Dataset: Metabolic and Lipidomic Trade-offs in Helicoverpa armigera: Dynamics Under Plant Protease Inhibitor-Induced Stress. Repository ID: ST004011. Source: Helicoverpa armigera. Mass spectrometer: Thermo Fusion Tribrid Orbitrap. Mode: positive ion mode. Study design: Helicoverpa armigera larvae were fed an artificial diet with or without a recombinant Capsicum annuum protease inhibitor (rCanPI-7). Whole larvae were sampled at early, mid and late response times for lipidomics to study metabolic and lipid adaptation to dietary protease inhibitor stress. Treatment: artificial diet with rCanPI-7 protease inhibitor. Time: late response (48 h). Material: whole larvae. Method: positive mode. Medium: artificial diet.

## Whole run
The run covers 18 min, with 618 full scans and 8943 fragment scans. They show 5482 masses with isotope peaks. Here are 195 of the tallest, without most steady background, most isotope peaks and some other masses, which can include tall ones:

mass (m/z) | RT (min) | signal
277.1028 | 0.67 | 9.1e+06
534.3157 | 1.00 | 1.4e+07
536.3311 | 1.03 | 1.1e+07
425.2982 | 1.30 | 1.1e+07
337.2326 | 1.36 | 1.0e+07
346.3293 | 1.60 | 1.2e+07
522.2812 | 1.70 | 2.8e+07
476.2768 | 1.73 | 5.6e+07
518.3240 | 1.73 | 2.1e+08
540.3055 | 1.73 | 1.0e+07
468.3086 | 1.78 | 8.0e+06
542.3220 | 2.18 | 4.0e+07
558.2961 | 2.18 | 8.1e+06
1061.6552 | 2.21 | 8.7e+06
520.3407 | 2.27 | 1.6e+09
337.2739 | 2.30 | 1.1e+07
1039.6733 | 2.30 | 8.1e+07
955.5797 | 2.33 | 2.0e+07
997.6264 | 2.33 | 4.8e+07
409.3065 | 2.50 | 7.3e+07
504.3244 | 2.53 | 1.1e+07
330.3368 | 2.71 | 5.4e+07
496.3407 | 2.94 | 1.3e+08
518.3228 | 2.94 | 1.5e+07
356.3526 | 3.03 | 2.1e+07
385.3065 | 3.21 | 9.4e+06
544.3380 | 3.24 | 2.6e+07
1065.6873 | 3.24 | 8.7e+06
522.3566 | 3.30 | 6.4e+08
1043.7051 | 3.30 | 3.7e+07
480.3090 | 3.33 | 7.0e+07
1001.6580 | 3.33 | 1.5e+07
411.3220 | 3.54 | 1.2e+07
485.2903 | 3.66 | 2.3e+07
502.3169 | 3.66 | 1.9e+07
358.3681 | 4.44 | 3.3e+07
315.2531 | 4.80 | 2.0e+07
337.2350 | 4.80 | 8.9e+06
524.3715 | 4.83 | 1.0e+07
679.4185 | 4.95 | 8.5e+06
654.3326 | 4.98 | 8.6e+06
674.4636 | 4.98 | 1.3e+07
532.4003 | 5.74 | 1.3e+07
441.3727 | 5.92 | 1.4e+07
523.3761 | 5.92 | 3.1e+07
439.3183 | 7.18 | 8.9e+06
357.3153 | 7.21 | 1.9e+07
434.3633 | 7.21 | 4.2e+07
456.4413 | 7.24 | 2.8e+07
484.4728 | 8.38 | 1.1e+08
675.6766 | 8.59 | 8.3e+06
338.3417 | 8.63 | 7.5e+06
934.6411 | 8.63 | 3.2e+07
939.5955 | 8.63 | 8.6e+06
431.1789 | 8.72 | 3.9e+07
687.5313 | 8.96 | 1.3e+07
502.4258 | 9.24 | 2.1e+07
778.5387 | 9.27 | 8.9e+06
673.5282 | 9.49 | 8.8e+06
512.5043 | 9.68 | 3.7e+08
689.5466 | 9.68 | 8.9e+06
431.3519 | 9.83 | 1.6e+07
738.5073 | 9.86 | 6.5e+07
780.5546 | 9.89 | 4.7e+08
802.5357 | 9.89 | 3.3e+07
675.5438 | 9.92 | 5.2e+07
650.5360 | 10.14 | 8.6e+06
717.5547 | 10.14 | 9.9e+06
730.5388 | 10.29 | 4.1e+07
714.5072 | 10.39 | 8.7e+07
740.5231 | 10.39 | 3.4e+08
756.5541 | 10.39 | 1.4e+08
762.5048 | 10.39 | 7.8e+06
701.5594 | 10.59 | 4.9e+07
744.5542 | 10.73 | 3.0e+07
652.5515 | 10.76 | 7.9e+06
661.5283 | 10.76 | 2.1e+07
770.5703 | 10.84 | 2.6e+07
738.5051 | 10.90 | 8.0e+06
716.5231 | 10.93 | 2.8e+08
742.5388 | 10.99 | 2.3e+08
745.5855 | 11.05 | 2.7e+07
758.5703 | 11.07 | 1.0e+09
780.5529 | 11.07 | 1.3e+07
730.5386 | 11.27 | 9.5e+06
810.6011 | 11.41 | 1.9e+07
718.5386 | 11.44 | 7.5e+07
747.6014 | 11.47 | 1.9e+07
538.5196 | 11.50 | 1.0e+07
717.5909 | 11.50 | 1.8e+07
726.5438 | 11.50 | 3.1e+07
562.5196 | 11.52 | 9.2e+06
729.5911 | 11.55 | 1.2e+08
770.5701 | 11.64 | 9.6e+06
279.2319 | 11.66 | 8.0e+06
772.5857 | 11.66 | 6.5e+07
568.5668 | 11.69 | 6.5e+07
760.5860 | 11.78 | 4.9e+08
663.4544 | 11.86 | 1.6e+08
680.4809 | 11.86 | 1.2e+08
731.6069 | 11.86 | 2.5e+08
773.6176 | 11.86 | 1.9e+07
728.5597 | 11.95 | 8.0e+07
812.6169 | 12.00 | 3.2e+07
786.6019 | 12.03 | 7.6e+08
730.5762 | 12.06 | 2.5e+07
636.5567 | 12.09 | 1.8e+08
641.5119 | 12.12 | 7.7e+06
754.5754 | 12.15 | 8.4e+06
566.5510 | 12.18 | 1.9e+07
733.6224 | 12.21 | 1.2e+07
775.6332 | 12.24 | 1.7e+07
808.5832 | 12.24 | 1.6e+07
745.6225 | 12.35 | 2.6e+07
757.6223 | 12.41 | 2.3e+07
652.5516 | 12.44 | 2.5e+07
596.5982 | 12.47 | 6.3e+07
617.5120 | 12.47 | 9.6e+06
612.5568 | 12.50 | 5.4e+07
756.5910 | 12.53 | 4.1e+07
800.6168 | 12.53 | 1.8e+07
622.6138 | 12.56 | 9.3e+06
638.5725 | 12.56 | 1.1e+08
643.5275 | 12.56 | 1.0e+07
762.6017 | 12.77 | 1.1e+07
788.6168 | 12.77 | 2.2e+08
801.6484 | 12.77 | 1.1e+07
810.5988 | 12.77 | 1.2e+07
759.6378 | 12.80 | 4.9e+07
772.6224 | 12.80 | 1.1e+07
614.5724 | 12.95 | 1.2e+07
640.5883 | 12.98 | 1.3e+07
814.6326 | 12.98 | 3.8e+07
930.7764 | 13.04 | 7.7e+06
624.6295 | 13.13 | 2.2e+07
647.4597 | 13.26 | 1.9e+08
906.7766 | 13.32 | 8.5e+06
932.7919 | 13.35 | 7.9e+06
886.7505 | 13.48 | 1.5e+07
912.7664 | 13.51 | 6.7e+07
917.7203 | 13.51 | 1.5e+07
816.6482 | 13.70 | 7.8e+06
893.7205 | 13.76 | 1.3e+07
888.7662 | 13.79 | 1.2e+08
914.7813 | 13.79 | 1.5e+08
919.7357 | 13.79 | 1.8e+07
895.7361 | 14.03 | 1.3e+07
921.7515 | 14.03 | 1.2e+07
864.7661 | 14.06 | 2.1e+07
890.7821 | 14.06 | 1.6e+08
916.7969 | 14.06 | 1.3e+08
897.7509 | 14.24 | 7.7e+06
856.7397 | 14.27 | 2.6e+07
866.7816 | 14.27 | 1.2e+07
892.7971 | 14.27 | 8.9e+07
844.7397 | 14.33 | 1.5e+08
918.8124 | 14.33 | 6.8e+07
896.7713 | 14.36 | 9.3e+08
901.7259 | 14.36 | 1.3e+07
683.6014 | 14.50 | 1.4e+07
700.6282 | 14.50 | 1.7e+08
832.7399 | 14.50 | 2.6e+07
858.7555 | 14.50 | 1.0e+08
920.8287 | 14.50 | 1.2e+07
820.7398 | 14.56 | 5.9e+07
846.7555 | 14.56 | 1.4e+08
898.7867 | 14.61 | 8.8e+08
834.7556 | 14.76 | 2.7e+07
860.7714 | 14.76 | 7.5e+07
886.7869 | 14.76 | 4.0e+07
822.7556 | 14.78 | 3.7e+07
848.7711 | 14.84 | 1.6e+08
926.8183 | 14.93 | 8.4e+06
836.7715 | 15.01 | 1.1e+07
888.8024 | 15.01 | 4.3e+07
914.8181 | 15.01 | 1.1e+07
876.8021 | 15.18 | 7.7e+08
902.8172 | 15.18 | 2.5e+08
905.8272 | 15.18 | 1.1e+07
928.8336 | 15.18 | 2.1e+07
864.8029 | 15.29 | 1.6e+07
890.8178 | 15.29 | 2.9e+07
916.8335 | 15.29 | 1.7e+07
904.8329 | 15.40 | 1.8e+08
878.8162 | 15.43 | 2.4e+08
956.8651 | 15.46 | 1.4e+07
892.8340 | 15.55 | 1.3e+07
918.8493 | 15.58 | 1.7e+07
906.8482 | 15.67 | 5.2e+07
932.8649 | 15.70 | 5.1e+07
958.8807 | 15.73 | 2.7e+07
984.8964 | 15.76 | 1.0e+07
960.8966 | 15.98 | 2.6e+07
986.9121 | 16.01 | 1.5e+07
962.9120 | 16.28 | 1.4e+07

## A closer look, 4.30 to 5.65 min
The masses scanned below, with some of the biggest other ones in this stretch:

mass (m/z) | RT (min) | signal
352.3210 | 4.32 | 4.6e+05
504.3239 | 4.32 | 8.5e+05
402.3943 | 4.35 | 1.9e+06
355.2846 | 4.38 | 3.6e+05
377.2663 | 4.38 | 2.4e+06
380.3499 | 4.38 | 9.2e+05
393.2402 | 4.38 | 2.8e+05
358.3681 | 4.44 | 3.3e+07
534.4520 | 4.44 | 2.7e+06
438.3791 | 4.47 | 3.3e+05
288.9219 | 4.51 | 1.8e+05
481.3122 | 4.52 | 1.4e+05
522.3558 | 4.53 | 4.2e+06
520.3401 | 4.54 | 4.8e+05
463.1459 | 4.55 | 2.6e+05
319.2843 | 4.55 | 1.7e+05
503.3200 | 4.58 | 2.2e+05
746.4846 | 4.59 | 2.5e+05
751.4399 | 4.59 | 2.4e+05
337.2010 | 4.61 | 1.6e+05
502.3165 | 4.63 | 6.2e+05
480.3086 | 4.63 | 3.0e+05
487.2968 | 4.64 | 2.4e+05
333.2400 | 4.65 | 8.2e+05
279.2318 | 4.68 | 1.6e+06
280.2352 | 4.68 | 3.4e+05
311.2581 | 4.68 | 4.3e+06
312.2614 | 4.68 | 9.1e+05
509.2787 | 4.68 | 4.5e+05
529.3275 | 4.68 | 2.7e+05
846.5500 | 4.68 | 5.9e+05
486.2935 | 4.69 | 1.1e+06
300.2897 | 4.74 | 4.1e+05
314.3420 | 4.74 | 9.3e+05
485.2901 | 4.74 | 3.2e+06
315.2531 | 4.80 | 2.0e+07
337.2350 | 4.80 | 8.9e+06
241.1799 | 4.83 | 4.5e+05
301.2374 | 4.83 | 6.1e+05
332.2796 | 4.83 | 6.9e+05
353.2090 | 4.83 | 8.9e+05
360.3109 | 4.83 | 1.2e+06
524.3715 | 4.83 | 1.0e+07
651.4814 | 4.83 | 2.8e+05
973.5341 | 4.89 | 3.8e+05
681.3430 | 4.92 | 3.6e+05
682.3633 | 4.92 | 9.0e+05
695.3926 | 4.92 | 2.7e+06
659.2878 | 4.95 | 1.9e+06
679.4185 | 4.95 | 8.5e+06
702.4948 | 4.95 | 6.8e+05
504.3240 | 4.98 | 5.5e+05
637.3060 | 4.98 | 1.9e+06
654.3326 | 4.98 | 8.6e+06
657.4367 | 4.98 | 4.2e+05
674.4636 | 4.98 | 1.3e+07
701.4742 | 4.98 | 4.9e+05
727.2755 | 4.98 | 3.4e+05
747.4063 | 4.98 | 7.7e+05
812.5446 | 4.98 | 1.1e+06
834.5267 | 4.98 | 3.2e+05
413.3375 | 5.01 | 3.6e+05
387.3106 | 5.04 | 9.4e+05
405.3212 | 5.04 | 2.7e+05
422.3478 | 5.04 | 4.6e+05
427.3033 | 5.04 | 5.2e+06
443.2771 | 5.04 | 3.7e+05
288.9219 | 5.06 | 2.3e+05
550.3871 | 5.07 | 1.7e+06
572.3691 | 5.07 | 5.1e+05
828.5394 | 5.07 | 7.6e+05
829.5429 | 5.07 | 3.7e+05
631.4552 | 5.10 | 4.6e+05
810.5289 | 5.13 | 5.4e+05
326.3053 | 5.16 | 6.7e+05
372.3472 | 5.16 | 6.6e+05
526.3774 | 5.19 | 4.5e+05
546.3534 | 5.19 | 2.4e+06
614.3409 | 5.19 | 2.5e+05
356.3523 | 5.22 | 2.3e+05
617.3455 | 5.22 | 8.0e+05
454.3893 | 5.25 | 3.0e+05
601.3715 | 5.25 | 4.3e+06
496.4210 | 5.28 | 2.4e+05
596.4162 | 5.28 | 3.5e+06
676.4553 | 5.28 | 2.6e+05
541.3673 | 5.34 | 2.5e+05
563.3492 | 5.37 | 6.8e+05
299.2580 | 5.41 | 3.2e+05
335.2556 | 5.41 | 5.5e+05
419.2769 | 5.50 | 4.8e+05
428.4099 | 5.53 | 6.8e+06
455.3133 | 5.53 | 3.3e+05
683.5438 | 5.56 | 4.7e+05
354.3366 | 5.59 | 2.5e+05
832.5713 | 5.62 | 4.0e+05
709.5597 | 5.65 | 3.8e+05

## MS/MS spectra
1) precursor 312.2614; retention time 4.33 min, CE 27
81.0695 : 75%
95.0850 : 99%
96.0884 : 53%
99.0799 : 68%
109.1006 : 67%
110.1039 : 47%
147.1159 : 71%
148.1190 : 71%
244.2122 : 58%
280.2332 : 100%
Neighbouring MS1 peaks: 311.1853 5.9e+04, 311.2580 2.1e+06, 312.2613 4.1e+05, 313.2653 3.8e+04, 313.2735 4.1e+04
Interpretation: The ion is C19H35O3+. The selected precursor is its M+1 isotope peak.

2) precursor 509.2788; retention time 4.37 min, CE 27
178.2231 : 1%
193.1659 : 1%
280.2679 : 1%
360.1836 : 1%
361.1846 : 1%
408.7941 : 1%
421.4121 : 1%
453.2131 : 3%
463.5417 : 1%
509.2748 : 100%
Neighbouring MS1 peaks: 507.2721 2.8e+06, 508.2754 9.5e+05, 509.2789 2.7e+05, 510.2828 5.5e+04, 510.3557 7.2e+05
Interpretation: Best ion formula, uncertain: C29H40NaO6+. The selected precursor is its M+2 isotope peak.

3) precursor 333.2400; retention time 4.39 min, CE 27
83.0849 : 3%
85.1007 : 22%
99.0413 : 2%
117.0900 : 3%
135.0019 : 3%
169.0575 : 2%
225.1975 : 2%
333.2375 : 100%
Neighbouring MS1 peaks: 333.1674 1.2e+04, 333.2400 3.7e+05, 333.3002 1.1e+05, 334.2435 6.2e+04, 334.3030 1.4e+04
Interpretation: Likely the lipid FA 18:2;O methyl ester (C19H34O3, [M+Na]+). Another ion of the same compound would help confirm this.
Peak assignments: 83.0849 C6H11+ | 85.1007 C6H13+ | 99.0413 C3H8NaO2+ | 117.0900 C6H13O2+ | 333.2375 precursor

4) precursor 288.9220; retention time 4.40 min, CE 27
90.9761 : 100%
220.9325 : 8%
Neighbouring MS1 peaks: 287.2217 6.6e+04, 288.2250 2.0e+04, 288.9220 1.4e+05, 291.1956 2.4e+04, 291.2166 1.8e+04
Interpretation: Reads as inorganic or metal-containing ion.

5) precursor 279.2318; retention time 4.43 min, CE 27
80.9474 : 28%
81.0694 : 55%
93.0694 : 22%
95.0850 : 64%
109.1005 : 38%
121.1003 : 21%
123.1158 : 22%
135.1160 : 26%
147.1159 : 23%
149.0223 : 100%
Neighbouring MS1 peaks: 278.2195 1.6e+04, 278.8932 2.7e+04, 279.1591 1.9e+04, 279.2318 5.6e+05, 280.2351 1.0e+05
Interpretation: The ion is C18H31O2+.
Peak assignments: 81.0694 C6H9+ | 93.0694 C7H9+ | 95.0850 C7H11+ | 109.1005 C8H13+ | 121.1003 C9H13+ | 123.1158 C9H15+ | 135.1160 C10H15+ | 147.1159 C11H15+

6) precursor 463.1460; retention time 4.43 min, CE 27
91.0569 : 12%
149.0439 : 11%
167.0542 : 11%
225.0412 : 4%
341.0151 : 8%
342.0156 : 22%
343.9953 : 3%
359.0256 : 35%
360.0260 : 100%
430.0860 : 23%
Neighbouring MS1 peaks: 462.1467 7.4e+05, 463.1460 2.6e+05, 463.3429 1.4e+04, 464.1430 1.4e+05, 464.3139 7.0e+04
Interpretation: Reads as siloxane background ion. A better scan would help confirm this.

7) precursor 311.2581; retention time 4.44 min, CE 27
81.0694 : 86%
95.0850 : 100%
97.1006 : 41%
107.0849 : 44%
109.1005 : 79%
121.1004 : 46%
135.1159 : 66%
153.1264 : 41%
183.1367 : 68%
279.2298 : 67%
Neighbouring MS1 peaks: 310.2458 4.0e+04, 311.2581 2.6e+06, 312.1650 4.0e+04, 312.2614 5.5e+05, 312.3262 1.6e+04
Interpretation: Comes out with scan 3, and the two masses fit one molecule, C19H34O3, as [M+Na]+ there and [M+H]+ here. Likely the lipid FA 18:2;O methyl ester (C19H34O3, [M+H]+).
Peak assignments: 81.0694 C6H9+ | 95.0850 C7H11+ | 97.1006 C7H13+ | 107.0849 C8H11+ | 109.1005 C8H13+ | 121.1004 C9H13+ | 135.1159 C10H15+ | 153.1264 C10H17O+ | 183.1367 C11H19O2+ | 279.2298 C18H31O2+ (loss of CH4O)

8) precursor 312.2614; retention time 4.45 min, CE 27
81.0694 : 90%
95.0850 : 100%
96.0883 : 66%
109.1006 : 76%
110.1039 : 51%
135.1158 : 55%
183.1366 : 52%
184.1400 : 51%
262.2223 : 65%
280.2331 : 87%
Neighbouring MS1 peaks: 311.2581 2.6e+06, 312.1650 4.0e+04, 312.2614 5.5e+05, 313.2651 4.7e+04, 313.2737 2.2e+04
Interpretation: The ion is C19H35O3+. The selected precursor is its M+1 isotope peak.

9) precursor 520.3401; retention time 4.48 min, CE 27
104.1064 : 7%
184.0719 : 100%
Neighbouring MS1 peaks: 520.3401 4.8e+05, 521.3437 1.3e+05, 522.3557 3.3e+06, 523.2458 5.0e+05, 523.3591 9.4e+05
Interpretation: Likely formula C26H50NO7P ([M+H]+, ion C26H51NO7P+). Class: Glycerophospholipids.
Peak assignments: 104.1064 C5H14NO+ | 184.0719 C5H15NO4P+

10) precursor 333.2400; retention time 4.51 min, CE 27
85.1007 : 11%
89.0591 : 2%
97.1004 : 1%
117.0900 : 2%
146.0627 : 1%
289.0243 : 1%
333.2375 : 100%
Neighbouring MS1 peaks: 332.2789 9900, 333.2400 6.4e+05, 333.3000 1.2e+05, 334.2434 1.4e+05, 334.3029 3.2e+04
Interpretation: Tentatively the lipid FA 18:2;O methyl ester (C19H34O3, [M+Na]+). Another ion of the same compound would help confirm this.
Peak assignments: 85.1007 C6H13+ | 97.1004 C7H13+ | 117.0900 C6H13O2+ | 333.2375 precursor

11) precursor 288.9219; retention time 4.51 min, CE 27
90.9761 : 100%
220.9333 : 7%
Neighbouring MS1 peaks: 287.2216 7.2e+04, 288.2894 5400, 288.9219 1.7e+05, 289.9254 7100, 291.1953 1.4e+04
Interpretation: Reads as inorganic or metal-containing ion.

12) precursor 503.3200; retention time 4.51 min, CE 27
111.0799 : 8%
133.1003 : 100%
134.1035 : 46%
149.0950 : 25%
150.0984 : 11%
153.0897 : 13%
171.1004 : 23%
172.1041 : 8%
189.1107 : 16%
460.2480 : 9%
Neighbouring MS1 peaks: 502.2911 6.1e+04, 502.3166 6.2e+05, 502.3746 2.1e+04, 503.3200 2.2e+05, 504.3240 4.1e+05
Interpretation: Likely CCCc1ccc(C2OC(C(O)CO)C3OC(c4ccc(CCC)cc4)OC(CCC)C3O2)cc1 (C29H40O6, [M+NH4]+). The selected precursor is its M+1 isotope peak.

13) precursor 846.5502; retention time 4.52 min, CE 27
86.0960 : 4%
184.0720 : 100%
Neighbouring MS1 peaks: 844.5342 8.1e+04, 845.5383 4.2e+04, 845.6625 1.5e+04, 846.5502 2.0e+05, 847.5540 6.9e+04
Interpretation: Tentatively CCC=CCC(O)C=CC1OC(O)CC(O)C1CC=CCCCC(=O)OC(COC(=O)CCCCCCCCCCCCCCC)COP(=O)([O-])OCC[N+](C)(C)C or a related isomer (C44H80NO12P, [M+H]+).
Peak assignments: 86.0960 C5H12N+ | 184.0720 C5H15NO4P+

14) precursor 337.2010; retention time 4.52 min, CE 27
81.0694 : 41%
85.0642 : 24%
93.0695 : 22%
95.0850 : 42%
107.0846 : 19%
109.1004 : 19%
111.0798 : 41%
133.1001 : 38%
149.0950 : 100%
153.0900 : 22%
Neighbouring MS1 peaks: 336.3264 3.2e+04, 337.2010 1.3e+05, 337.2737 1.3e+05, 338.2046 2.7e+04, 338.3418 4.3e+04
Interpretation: Likely formula C19H28O5 ([M+H]+, ion C19H29O5+). The spectrum may be mixed.
Peak assignments: 81.0694 C6H9+ | 85.0642 C5H9O+ | 93.0695 C7H9+ | 95.0850 C7H11+ | 107.0846 C8H11+ | 109.1004 C8H13+ | 111.0798 C7H11O+ | 133.1001 C10H13+ | 149.0950 C10H13O+ | 153.0900 C9H13O2+

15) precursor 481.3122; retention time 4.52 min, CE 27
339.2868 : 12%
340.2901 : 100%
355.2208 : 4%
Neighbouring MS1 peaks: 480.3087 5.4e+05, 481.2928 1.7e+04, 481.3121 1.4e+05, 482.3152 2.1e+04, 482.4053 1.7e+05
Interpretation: The ion is C23H47NO7P+. The selected precursor is its M+1 isotope peak.

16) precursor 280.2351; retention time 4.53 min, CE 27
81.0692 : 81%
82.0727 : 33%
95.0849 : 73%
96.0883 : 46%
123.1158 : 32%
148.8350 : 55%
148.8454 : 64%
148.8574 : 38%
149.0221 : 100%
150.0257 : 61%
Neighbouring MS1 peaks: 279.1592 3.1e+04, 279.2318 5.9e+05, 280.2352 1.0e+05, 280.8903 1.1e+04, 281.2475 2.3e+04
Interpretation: Best ion formula, uncertain: C18H31O2+. The selected precursor is its M+1 isotope peak.

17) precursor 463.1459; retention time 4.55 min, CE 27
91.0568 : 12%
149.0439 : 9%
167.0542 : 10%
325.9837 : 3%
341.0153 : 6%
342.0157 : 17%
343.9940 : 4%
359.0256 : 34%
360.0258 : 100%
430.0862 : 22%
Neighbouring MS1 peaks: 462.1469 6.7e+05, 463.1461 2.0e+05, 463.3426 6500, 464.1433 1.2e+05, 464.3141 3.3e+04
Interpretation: Reads as siloxane background ion.

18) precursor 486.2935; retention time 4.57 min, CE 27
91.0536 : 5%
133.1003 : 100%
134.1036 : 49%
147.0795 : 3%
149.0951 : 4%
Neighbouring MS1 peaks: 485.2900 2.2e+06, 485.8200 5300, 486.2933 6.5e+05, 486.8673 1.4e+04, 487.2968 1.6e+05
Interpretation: Tentatively CCCc1ccc(C2OC(C(O)CO)C3OC(c4ccc(CCC)cc4)OC(CCC)C3O2)cc1 (C29H40O6, [M+H]+). The selected precursor is its M+1 isotope peak.

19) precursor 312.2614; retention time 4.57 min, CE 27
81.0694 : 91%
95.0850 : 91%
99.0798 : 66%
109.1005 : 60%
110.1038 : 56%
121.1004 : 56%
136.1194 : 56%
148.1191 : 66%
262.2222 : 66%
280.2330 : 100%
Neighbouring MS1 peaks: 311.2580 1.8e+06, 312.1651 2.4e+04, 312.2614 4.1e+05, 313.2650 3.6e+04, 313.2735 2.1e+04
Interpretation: The ion is C19H35O3+. The selected precursor is its M+1 isotope peak.

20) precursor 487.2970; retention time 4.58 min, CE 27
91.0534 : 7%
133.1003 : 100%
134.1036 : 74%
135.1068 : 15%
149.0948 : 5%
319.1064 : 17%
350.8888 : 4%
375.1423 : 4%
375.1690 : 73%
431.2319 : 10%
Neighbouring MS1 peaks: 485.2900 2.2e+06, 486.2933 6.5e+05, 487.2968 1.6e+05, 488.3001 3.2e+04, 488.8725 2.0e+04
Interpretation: The ion is C29H41O6+. The selected precursor is its M+2 isotope peak.

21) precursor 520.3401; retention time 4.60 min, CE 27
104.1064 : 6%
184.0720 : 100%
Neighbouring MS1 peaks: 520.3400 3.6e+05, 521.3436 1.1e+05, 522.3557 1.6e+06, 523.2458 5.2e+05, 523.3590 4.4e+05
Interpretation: Likely formula C26H50NO7P ([M+H]+, ion C26H51NO7P+).
Peak assignments: 104.1064 C5H14NO+ | 184.0720 C5H15NO4P+

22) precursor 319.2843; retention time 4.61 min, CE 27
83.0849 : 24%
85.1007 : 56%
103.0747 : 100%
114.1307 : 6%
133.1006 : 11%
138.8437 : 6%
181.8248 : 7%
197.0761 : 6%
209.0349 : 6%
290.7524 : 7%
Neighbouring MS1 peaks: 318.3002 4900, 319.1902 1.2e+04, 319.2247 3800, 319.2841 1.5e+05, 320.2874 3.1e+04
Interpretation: Likely formula C18H38O4 ([M+H]+, ion C18H39O4+).
Peak assignments: 83.0849 C6H11+ | 85.1007 C6H13+ | 103.0747 C5H11O2+ | 133.1006 C10H13+
Structure candidates for C18H38O4 [M+H]+, most likely first: 1-[2-[2-(2-methoxyethoxy)ethoxy]ethoxy]undecane, CCCCCCCCCCCOCCOCCOCCOC, p=0.11 | something else, p=0.89

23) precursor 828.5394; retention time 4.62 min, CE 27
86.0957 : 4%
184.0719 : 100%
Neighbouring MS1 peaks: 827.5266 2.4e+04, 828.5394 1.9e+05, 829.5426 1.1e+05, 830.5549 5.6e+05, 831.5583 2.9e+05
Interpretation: Tentatively CCCCCC=CCC1C(=CC2OC2CCCC(=O)OC(COC(=O)CCCCCCCCCCCCCCC)COP(=O)([O-])OCC[N+](C)(C)C)C(=O)CC1O or a related isomer (C44H78NO11P, [M+H]+).
Peak assignments: 86.0957 C5H12N+ | 184.0719 C5H15NO4P+
Structure candidates for C44H78NO11P [M+H]+, most likely first: CCCCCC=CCC1C(=CC2OC2CCCC(=O)OC(COC(=O)CCCCCCCCCCCCCCC)COP(=O)([O-])OCC[N+](C)(C)C)C(=O)CC1O, p=0.42 | CCCCCCC=CCCCCCCCC(=O)OCC(COP(=O)([O-])OCC[N+](C)(C)C)OC(=O)CCCC=CCC1C(O)CC(=O)C1C=CC(O)CCCCC, p=0.04 | CCCCCCC=CCCCCCCCC(=O)OC(COC(=O)CCCC=CCC1C(O)CC(=O)C1C=CC(O)CCCCC)COP(=O)([O-])OCC[N+](C)(C)C, p=0.04 | something else, p=0.50

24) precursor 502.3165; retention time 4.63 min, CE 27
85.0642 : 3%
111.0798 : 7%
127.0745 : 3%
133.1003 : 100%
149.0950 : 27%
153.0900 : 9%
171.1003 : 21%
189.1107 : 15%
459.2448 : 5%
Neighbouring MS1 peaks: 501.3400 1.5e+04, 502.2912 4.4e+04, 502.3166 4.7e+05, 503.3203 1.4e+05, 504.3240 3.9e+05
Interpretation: [M+NH4]+ of C29H40O6; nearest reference CCCc1ccc(C2OC(C(O)CO)C3OC(c4ccc(CCC)cc4)OC(CCC)C3O2)cc1, or a close isomer.
Peak assignments: 85.0642 C5H9O+ | 133.1003 C10H13+ | 149.0950 C10H13O+ | 153.0900 C9H13O2+ | 171.1003 C9H15O3+ | 189.1107 C9H17O4+

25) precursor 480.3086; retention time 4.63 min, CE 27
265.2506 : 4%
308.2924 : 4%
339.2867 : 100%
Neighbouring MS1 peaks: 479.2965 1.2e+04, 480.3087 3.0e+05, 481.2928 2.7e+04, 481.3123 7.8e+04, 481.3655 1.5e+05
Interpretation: [M+H]+ of LPE 18:1, C23H46NO7P (rule-based lipid annotation).
Peak assignments: 308.2924 C20H38NO+ | 339.2867 C21H39O3+

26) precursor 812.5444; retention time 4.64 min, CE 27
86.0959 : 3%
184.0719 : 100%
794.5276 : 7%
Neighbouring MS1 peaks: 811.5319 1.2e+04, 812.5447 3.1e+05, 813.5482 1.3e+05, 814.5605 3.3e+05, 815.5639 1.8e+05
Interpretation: Likely the lipid PC 36:5;O2 (C44H78NO10P, [M+H]+).
Peak assignments: 184.0719 C5H15NO4P+ | 794.5276 C44H77NO9P+ (loss of H2O)

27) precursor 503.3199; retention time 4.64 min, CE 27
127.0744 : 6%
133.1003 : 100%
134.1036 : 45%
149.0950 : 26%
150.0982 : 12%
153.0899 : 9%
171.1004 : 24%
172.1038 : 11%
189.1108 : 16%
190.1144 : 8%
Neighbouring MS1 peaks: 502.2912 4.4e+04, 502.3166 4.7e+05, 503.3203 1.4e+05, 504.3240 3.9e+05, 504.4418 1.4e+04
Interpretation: Likely CCCc1ccc(C2OC(C(O)CO)C3OC(c4ccc(CCC)cc4)OC(CCC)C3O2)cc1 (C29H40O6, [M+NH4]+). Class: Benzene and substituted derivatives. The selected precursor is its M+1 isotope peak.

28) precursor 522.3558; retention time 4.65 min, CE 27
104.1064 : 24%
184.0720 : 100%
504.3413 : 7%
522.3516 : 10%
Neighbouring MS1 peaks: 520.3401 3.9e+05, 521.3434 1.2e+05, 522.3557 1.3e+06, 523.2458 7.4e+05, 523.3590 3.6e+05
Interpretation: Fragments are those of a lysophosphatidylcholine. Mass fits LPC 18:1, C26H52NO7P, as [M+H]+.
Peak assignments: 104.1064 C5H14NO+ | 184.0720 C5H15NO4P+ | 504.3413 C26H51NO6P+ (loss of H2O) | 522.3516 precursor

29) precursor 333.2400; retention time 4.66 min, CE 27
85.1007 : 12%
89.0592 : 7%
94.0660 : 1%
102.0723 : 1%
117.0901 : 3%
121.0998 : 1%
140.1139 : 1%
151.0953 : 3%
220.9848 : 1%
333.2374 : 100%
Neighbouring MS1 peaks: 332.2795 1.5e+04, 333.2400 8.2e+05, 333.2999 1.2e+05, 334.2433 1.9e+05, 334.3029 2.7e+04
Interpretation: Tentatively the lipid FA 18:2;O methyl ester (C19H34O3, [M+Na]+). Another ion of the same compound would help confirm this.
Peak assignments: 85.1007 C6H13+ | 117.0901 C6H13O2+ | 121.0998 C9H13+ | 333.2374 precursor

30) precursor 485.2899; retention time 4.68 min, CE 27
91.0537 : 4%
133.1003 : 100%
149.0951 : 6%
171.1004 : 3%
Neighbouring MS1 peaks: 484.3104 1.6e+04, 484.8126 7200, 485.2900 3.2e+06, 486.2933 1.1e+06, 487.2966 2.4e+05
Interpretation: [M+H]+ of C29H40O6; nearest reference O1C(c2ccc(CCC)cc2)OC2C(CCC)OC(c3ccc(CCC)cc3)OC2C1C(O)CO, or a close isomer.
Peak assignments: 91.0537 C7H7+ | 133.1003 C10H13+ | 149.0951 C10H13O+

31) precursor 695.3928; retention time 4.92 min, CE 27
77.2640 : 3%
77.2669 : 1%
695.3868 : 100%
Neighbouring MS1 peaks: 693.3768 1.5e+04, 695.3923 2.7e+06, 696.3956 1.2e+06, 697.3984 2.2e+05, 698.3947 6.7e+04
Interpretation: The ion is C39H60KO8+. Another ion of the same compound would help confirm this.

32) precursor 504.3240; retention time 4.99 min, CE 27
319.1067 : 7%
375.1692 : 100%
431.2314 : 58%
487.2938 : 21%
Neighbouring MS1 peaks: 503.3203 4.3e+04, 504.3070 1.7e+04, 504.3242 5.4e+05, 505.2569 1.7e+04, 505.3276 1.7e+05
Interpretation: Best ion formula, uncertain: C29H47NO4P+.
Peak assignments: 319.1067 C17H20O4P+ | 375.1692 C21H28O4P+ | 431.2314 C25H36O4P+ (loss of C4H11N) | 487.2938 C29H44O4P+ (loss of NH3)
Structure candidates for C29H43O4P [M+NH4]+, most likely first: CC(C)(C)c1cc2c(c(C(C)(C)C)c1)OP(=O)(O)Oc1c(cc(C(C)(C)C)cc1C(C)(C)C)C2, p=0.29 | something else, p=0.71

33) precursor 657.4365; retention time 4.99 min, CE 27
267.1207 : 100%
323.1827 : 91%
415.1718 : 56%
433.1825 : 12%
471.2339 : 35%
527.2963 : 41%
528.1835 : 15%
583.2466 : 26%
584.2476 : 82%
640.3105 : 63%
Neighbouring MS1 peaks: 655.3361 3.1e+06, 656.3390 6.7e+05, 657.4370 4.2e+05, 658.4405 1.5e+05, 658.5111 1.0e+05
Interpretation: Appears at about the same time as scan 31, and the two masses fit one molecule, C39H60O8, as [M+K]+ there and [M+H]+ here. Tentatively CC(C)(C)c1cc(CCC(=O)OCC(CO)(CO)COC(=O)CCc2cc(C(C)(C)C)c(O)c(C(C)(C)C)c2)cc(C(C)(C)C)c1O (C39H60O8, [M+H]+).
Peak assignments: 267.1207 C14H19O5+ | 323.1827 C18H27O5+ | 415.1718 C23H27O7+ | 433.1825 C23H29O8+ | 471.2339 C27H35O7+ | 527.2963 C31H43O7+
Structure candidates for C39H60O8 [M+H]+, most likely first: CC(C)(C)c1cc(CCC(=O)OCC(CO)(CO)COC(=O)CCc2cc(C(C)(C)C)c(O)c(C(C)(C)C)c2)cc(C(C)(C)C)c1O, p=0.68 | something else, p=0.32

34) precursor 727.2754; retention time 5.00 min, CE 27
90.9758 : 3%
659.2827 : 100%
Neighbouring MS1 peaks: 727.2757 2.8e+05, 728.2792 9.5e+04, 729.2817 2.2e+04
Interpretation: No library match. Candidate ion formulas, none certain: C41H43O12+, score 0.38.

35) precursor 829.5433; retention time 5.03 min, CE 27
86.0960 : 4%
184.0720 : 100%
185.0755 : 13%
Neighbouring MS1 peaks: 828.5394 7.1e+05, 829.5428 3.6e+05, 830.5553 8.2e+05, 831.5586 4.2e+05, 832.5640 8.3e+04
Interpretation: Best ion formula, uncertain: C44H79NO11P+. The selected precursor is its M+1 isotope peak.

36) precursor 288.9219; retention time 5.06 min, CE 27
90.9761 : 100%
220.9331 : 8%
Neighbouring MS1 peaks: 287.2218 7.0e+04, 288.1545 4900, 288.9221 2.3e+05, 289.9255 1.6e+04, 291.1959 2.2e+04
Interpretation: Reads as inorganic or metal-containing ion.

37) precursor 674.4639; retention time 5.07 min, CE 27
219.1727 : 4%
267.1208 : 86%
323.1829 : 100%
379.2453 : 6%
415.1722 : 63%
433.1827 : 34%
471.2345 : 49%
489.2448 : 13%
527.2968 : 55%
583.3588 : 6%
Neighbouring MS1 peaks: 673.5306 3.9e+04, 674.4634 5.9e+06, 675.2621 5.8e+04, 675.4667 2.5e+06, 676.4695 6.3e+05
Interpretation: Comes out with scan 33, and together they fit one molecule, C39H60O8, as [M+H]+ there and [M+NH4]+ here. Likely CC(C)(C)c1cc(CCC(=O)OCC(CO)(CO)COC(=O)CCc2cc(C(C)(C)C)c(O)c(C(C)(C)C)c2)cc(C(C)(C)C)c1O (C39H60O8, [M+NH4]+).
Peak assignments: 267.1208 C14H19O5+ | 323.1829 C18H27O5+ | 379.2453 C22H35O5+ | 433.1827 C23H29O8+ | 489.2448 C27H37O8+
Structure candidates for C39H60O8 [M+NH4]+, most likely first: CC(C)(C)c1cc(CCC(=O)OCC(CO)(CO)COC(=O)CCc2cc(C(C)(C)C)c(O)c(C(C)(C)C)c2)cc(C(C)(C)C)c1O, p=0.76 | something else, p=0.24

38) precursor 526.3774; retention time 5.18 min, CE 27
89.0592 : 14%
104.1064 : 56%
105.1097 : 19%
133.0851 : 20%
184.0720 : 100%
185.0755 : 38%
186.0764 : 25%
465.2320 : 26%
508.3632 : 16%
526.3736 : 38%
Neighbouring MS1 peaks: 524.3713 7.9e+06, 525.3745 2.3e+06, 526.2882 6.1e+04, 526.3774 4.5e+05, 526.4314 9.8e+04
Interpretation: Best ion formula, uncertain: C26H55NO7P+. The selected precursor is its M+2 isotope peak.

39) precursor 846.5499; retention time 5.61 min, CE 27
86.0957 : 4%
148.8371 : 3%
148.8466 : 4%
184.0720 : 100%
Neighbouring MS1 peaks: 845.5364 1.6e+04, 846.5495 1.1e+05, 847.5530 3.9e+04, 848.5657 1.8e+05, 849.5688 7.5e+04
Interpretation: Likely formula C44H80NO12P ([M+H]+, ion C44H81NO12P+).
Peak assignments: 184.0720 C5H15NO4P+
Structure candidates for C44H80NO12P [M+H]+, most likely first: CCCCCCC=CCCCCCCCC(=O)OC(COC(=O)CCCCC(=O)CC1C(O)CC(O)C1C=CC(O)CCCCC)COP(=O)([O-])OCC[N+](C)(C)C, p=0.09 | CCCCCCC=CCCCCCCCC(=O)OCC(COP(=O)([O-])OCC[N+](C)(C)C)OC(=O)CCCCC(=O)CC1C(O)CC(O)C1C=CC(O)CCCCC, p=0.06 | CCCCCCCCCCCCCCCC(=O)OCC(COP(=O)([O-])OCC[N+](C)(C)C)OC(=O)CCCC=CCC1C2CC(OO2)C1C=CC(CCCCC)OO, p=0.05 | CCCCCCC=CCCCCCCCC(=O)OCC(COP(=O)([O-])OCC[N+](C)(C)C)OC(=O)CCCC=CCC1C(O)CC(O)OC1C=CC(O)CCCCC, p=0.05 | CCC=CCC(O)C=CC1OC(O)CC(O)C1CC=CCCCC(=O)OC(COC(=O)CCCCCCCCCCCCCCC)COP(=O)([O-])OCC[N+](C)(C)C, p=0.04 | something else, p=0.71

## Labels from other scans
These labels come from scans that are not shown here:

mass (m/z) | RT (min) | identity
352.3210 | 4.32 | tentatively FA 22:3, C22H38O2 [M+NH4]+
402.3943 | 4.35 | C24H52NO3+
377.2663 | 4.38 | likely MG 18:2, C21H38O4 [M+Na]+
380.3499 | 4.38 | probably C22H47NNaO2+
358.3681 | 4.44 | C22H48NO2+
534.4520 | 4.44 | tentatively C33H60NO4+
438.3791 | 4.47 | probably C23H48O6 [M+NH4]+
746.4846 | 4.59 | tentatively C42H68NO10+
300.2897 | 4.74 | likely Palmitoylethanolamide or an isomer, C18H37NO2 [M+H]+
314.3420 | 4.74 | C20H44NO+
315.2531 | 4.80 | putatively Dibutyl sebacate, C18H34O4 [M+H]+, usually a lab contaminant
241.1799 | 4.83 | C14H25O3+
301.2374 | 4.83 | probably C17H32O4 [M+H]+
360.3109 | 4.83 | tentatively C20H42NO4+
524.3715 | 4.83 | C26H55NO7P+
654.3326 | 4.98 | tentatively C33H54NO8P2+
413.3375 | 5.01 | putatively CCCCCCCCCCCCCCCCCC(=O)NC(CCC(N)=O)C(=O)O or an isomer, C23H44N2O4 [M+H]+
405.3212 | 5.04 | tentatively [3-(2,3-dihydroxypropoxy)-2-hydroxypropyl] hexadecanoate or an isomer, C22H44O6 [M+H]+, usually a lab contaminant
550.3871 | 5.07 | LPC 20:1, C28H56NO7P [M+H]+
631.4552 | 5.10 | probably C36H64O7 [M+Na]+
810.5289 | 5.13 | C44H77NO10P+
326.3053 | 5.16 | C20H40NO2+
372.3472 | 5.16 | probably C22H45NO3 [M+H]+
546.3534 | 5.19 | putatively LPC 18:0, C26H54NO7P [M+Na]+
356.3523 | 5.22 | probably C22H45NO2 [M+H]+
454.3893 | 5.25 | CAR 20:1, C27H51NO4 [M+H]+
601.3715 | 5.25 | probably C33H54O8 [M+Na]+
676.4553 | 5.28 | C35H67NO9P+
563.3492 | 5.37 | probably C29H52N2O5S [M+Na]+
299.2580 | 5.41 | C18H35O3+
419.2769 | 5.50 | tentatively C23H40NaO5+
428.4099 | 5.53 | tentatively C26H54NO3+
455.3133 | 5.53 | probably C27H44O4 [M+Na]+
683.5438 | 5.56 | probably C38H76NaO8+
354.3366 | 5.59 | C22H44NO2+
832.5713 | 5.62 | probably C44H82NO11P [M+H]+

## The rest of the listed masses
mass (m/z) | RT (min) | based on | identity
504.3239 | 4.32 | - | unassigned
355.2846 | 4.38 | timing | probably [M+H]+ of the molecule that gives 377.2663 (likely MG 18:2)
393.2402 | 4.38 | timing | probably [M+K]+ of the molecule that gives 377.2663 (likely MG 18:2)
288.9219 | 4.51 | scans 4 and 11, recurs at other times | probably an inorganic or metal-containing ion (perhaps background, or a peak's tail)
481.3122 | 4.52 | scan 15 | perhaps an isotope peak of C23H47NO7P+
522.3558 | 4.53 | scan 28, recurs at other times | LPC 18:1, C26H52NO7P [M+H]+ (perhaps background, or a peak's tail)
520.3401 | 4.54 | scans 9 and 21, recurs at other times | probably C26H50NO7P [M+H]+ (perhaps background, or a peak's tail)
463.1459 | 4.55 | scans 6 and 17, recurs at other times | probably a siloxane background ion (perhaps background, or a peak's tail)
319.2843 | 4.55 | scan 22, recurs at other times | probably C18H38O4 [M+H]+ (perhaps background, or a peak's tail)
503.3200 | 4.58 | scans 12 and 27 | perhaps an isotope peak of C29H44NO6+
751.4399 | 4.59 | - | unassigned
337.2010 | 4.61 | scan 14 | probably C19H28O5 [M+H]+ (the spectrum may be mixed)
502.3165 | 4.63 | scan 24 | tentatively CCCc1ccc(C2OC(C(O)CO)C3OC(c4ccc(CCC)cc4)OC(CCC)C3O2)cc1 or an isomer, C29H40O6 [M+NH4]+
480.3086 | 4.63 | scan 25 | LPE 18:1, C23H46NO7P [M+H]+
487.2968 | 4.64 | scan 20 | perhaps an isotope peak of C29H41O6+
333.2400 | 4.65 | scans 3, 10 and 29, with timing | probably [M+Na]+ of the molecule that gives 311.2581 (likely FA 18:2;O methyl ester)
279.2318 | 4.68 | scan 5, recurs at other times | C18H31O2+ (perhaps background, or a peak's tail)
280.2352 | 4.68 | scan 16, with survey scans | probably an isotope peak of 279.2318
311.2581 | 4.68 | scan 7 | likely FA 18:2;O methyl ester, C19H34O3 [M+H]+
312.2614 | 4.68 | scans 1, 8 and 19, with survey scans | probably an isotope peak of 311.2581
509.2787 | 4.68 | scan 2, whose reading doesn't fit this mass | unassigned
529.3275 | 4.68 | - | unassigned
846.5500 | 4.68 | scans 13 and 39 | tentatively CCC=CCC(O)C=CC1OC(O)CC(O)C1CC=CCCCC(=O)OC(COC(=O)CCCCCCCCCCCCCCC)COP(=O)([O-])OCC[N+](C)(C)C or an isomer, C44H80NO12P [M+H]+
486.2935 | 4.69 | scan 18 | perhaps an isotope peak of C29H41O6+
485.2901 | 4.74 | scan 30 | tentatively CCCc1ccc(C2OC(C(O)CO)C3OC(c4ccc(CCC)cc4)OC(CCC)C3O2)cc1 or an isomer, C29H40O6 [M+H]+
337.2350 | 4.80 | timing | probably [M+Na]+ of the molecule that gives 315.2531 (putatively Dibutyl sebacate), usually a lab contaminant
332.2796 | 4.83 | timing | probably [M+NH4]+ of the molecule that gives 315.2531 (putatively Dibutyl sebacate), usually a lab contaminant
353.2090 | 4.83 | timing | probably [M+K]+ of the molecule that gives 315.2531 (putatively Dibutyl sebacate), usually a lab contaminant
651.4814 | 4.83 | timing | probably [2M+Na]+ of the molecule that gives 315.2531 (putatively Dibutyl sebacate), usually a lab contaminant
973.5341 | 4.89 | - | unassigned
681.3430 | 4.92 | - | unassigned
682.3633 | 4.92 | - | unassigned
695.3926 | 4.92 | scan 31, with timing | probably [M+K]+ of the molecule that gives 674.4636 (C39H60O8), usually a lab contaminant
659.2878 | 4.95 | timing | probably [M+Na]+ of the molecule that gives 654.3326 (tentatively C33H50O8P2)
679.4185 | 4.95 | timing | probably [M+Na]+ of the molecule that gives 674.4636 (C39H60O8), usually a lab contaminant
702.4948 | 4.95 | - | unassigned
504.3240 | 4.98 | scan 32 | tentatively C29H47NO4P+
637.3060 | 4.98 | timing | probably [M+H]+ of the molecule that gives 654.3326 (tentatively C33H50O8P2)
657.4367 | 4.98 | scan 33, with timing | probably [M+H]+ of the molecule that gives 674.4636 (C39H60O8), usually a lab contaminant
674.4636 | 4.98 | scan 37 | likely CC(C)(C)c1cc(CCC(=O)OCC(CO)(CO)COC(=O)CCc2cc(C(C)(C)C)c(O)c(C(C)(C)C)c2)cc(C(C)(C)C)c1O, C39H60O8 [M+NH4]+, usually a lab contaminant
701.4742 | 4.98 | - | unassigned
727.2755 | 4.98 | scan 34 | unassigned
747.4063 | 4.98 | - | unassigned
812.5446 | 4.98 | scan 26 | likely PC 36:5;O2, C44H78NO10P [M+H]+
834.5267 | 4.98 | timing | probably [M+Na]+ of the molecule that gives 812.5446 (likely PC 36:5;O2)
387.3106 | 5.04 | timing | probably [M+H-H2O]+ of the molecule that gives 405.3212 (C22H44O6), usually a lab contaminant
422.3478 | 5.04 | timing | probably [M+NH4]+ of the molecule that gives 405.3212 (C22H44O6), usually a lab contaminant
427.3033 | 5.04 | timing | probably [M+Na]+ of the molecule that gives 405.3212 (C22H44O6), usually a lab contaminant
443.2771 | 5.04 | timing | probably [M+K]+ of the molecule that gives 405.3212 (C22H44O6), usually a lab contaminant
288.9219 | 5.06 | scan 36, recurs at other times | probably an inorganic or metal-containing ion (perhaps background, or a peak's tail)
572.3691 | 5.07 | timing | probably [M+Na]+ of the molecule that gives 550.3871 (LPC 20:1)
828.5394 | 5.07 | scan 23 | tentatively CCCCCC=CCC1C(=CC2OC2CCCC(=O)OC(COC(=O)CCCCCCCCCCCCCCC)COP(=O)([O-])OCC[N+](C)(C)C)C(=O)CC1O or an isomer, C44H78NO11P [M+H]+
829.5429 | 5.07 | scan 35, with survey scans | probably an isotope peak of 828.5394
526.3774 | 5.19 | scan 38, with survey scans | probably an isotope peak of 524.3714
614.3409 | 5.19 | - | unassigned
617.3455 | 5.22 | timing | probably [M+K]+ of the molecule that gives 601.3715 (C33H54O8)
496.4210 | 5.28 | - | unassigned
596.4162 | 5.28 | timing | probably [M+NH4]+ of the molecule that gives 601.3715 (C33H54O8)
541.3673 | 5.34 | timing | probably [M+H]+ of the molecule that gives 563.3492 (C29H52N2O5S)
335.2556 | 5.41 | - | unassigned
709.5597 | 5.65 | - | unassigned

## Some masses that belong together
- At 4.38 min, 3 masses probably come from one molecule, likely MG 18:2 (C21H38O4): 377.2663 [M+Na]+, 355.2846 [M+H]+ and 393.2402 [M+K]+.
- At 4.68 min, 2 masses probably come from one molecule, likely FA 18:2;O methyl ester (C19H34O3): 311.2581 [M+H]+ and 333.2400 [M+Na]+.
- At 4.80 min, 5 masses probably come from one molecule, putatively Dibutyl sebacate (C18H34O4), usually a lab contaminant: 315.2531 [M+H]+, 337.2350 [M+Na]+, 332.2796 [M+NH4]+, 353.2090 [M+K]+ and 651.4814 [2M+Na]+.
- At 4.98 min, 4 masses probably come from one molecule, likely CC(C)(C)c1cc(CCC(=O)OCC(CO)(CO)COC(=O)CCc2cc(C(C)(C)C)c(O)c(C(C)(C)C)c2)cc(C(C)(C)C)c1O (C39H60O8), usually a lab contaminant: 674.4636 [M+NH4]+, 657.4367 [M+H]+, 679.4185 [M+Na]+ and 695.3926 [M+K]+.
- At 4.98 min, 2 masses probably come from one molecule, likely PC 36:5;O2 (C44H78NO10P): 812.5446 [M+H]+ and 834.5267 [M+Na]+.
- At 4.98 min, 3 masses probably come from one molecule, C33H50O8P2: 654.3326 [M+NH4]+, 637.3060 [M+H]+ and 659.2878 [M+Na]+.
- At 5.04 min, 5 masses probably come from one molecule, tentatively [3-(2,3-dihydroxypropoxy)-2-hydroxypropyl] hexadecanoate or an isomer (C22H44O6), usually a lab contaminant: 405.3212 [M+H]+, 427.3033 [M+Na]+, 422.3478 [M+NH4]+, 443.2771 [M+K]+ and 387.3106 [M+H-H2O]+.
- At 5.07 min, 2 masses probably come from one molecule, LPC 20:1 (C28H56NO7P): 550.3871 [M+H]+ and 572.3691 [M+Na]+.
- At 5.25 min, 3 masses probably come from one molecule, C33H54O8: 601.3715 [M+Na]+, 596.4162 [M+NH4]+ and 617.3455 [M+K]+.
- At 5.37 min, 2 masses probably come from one molecule, C29H52N2O5S: 563.3492 [M+Na]+ and 541.3673 [M+H]+.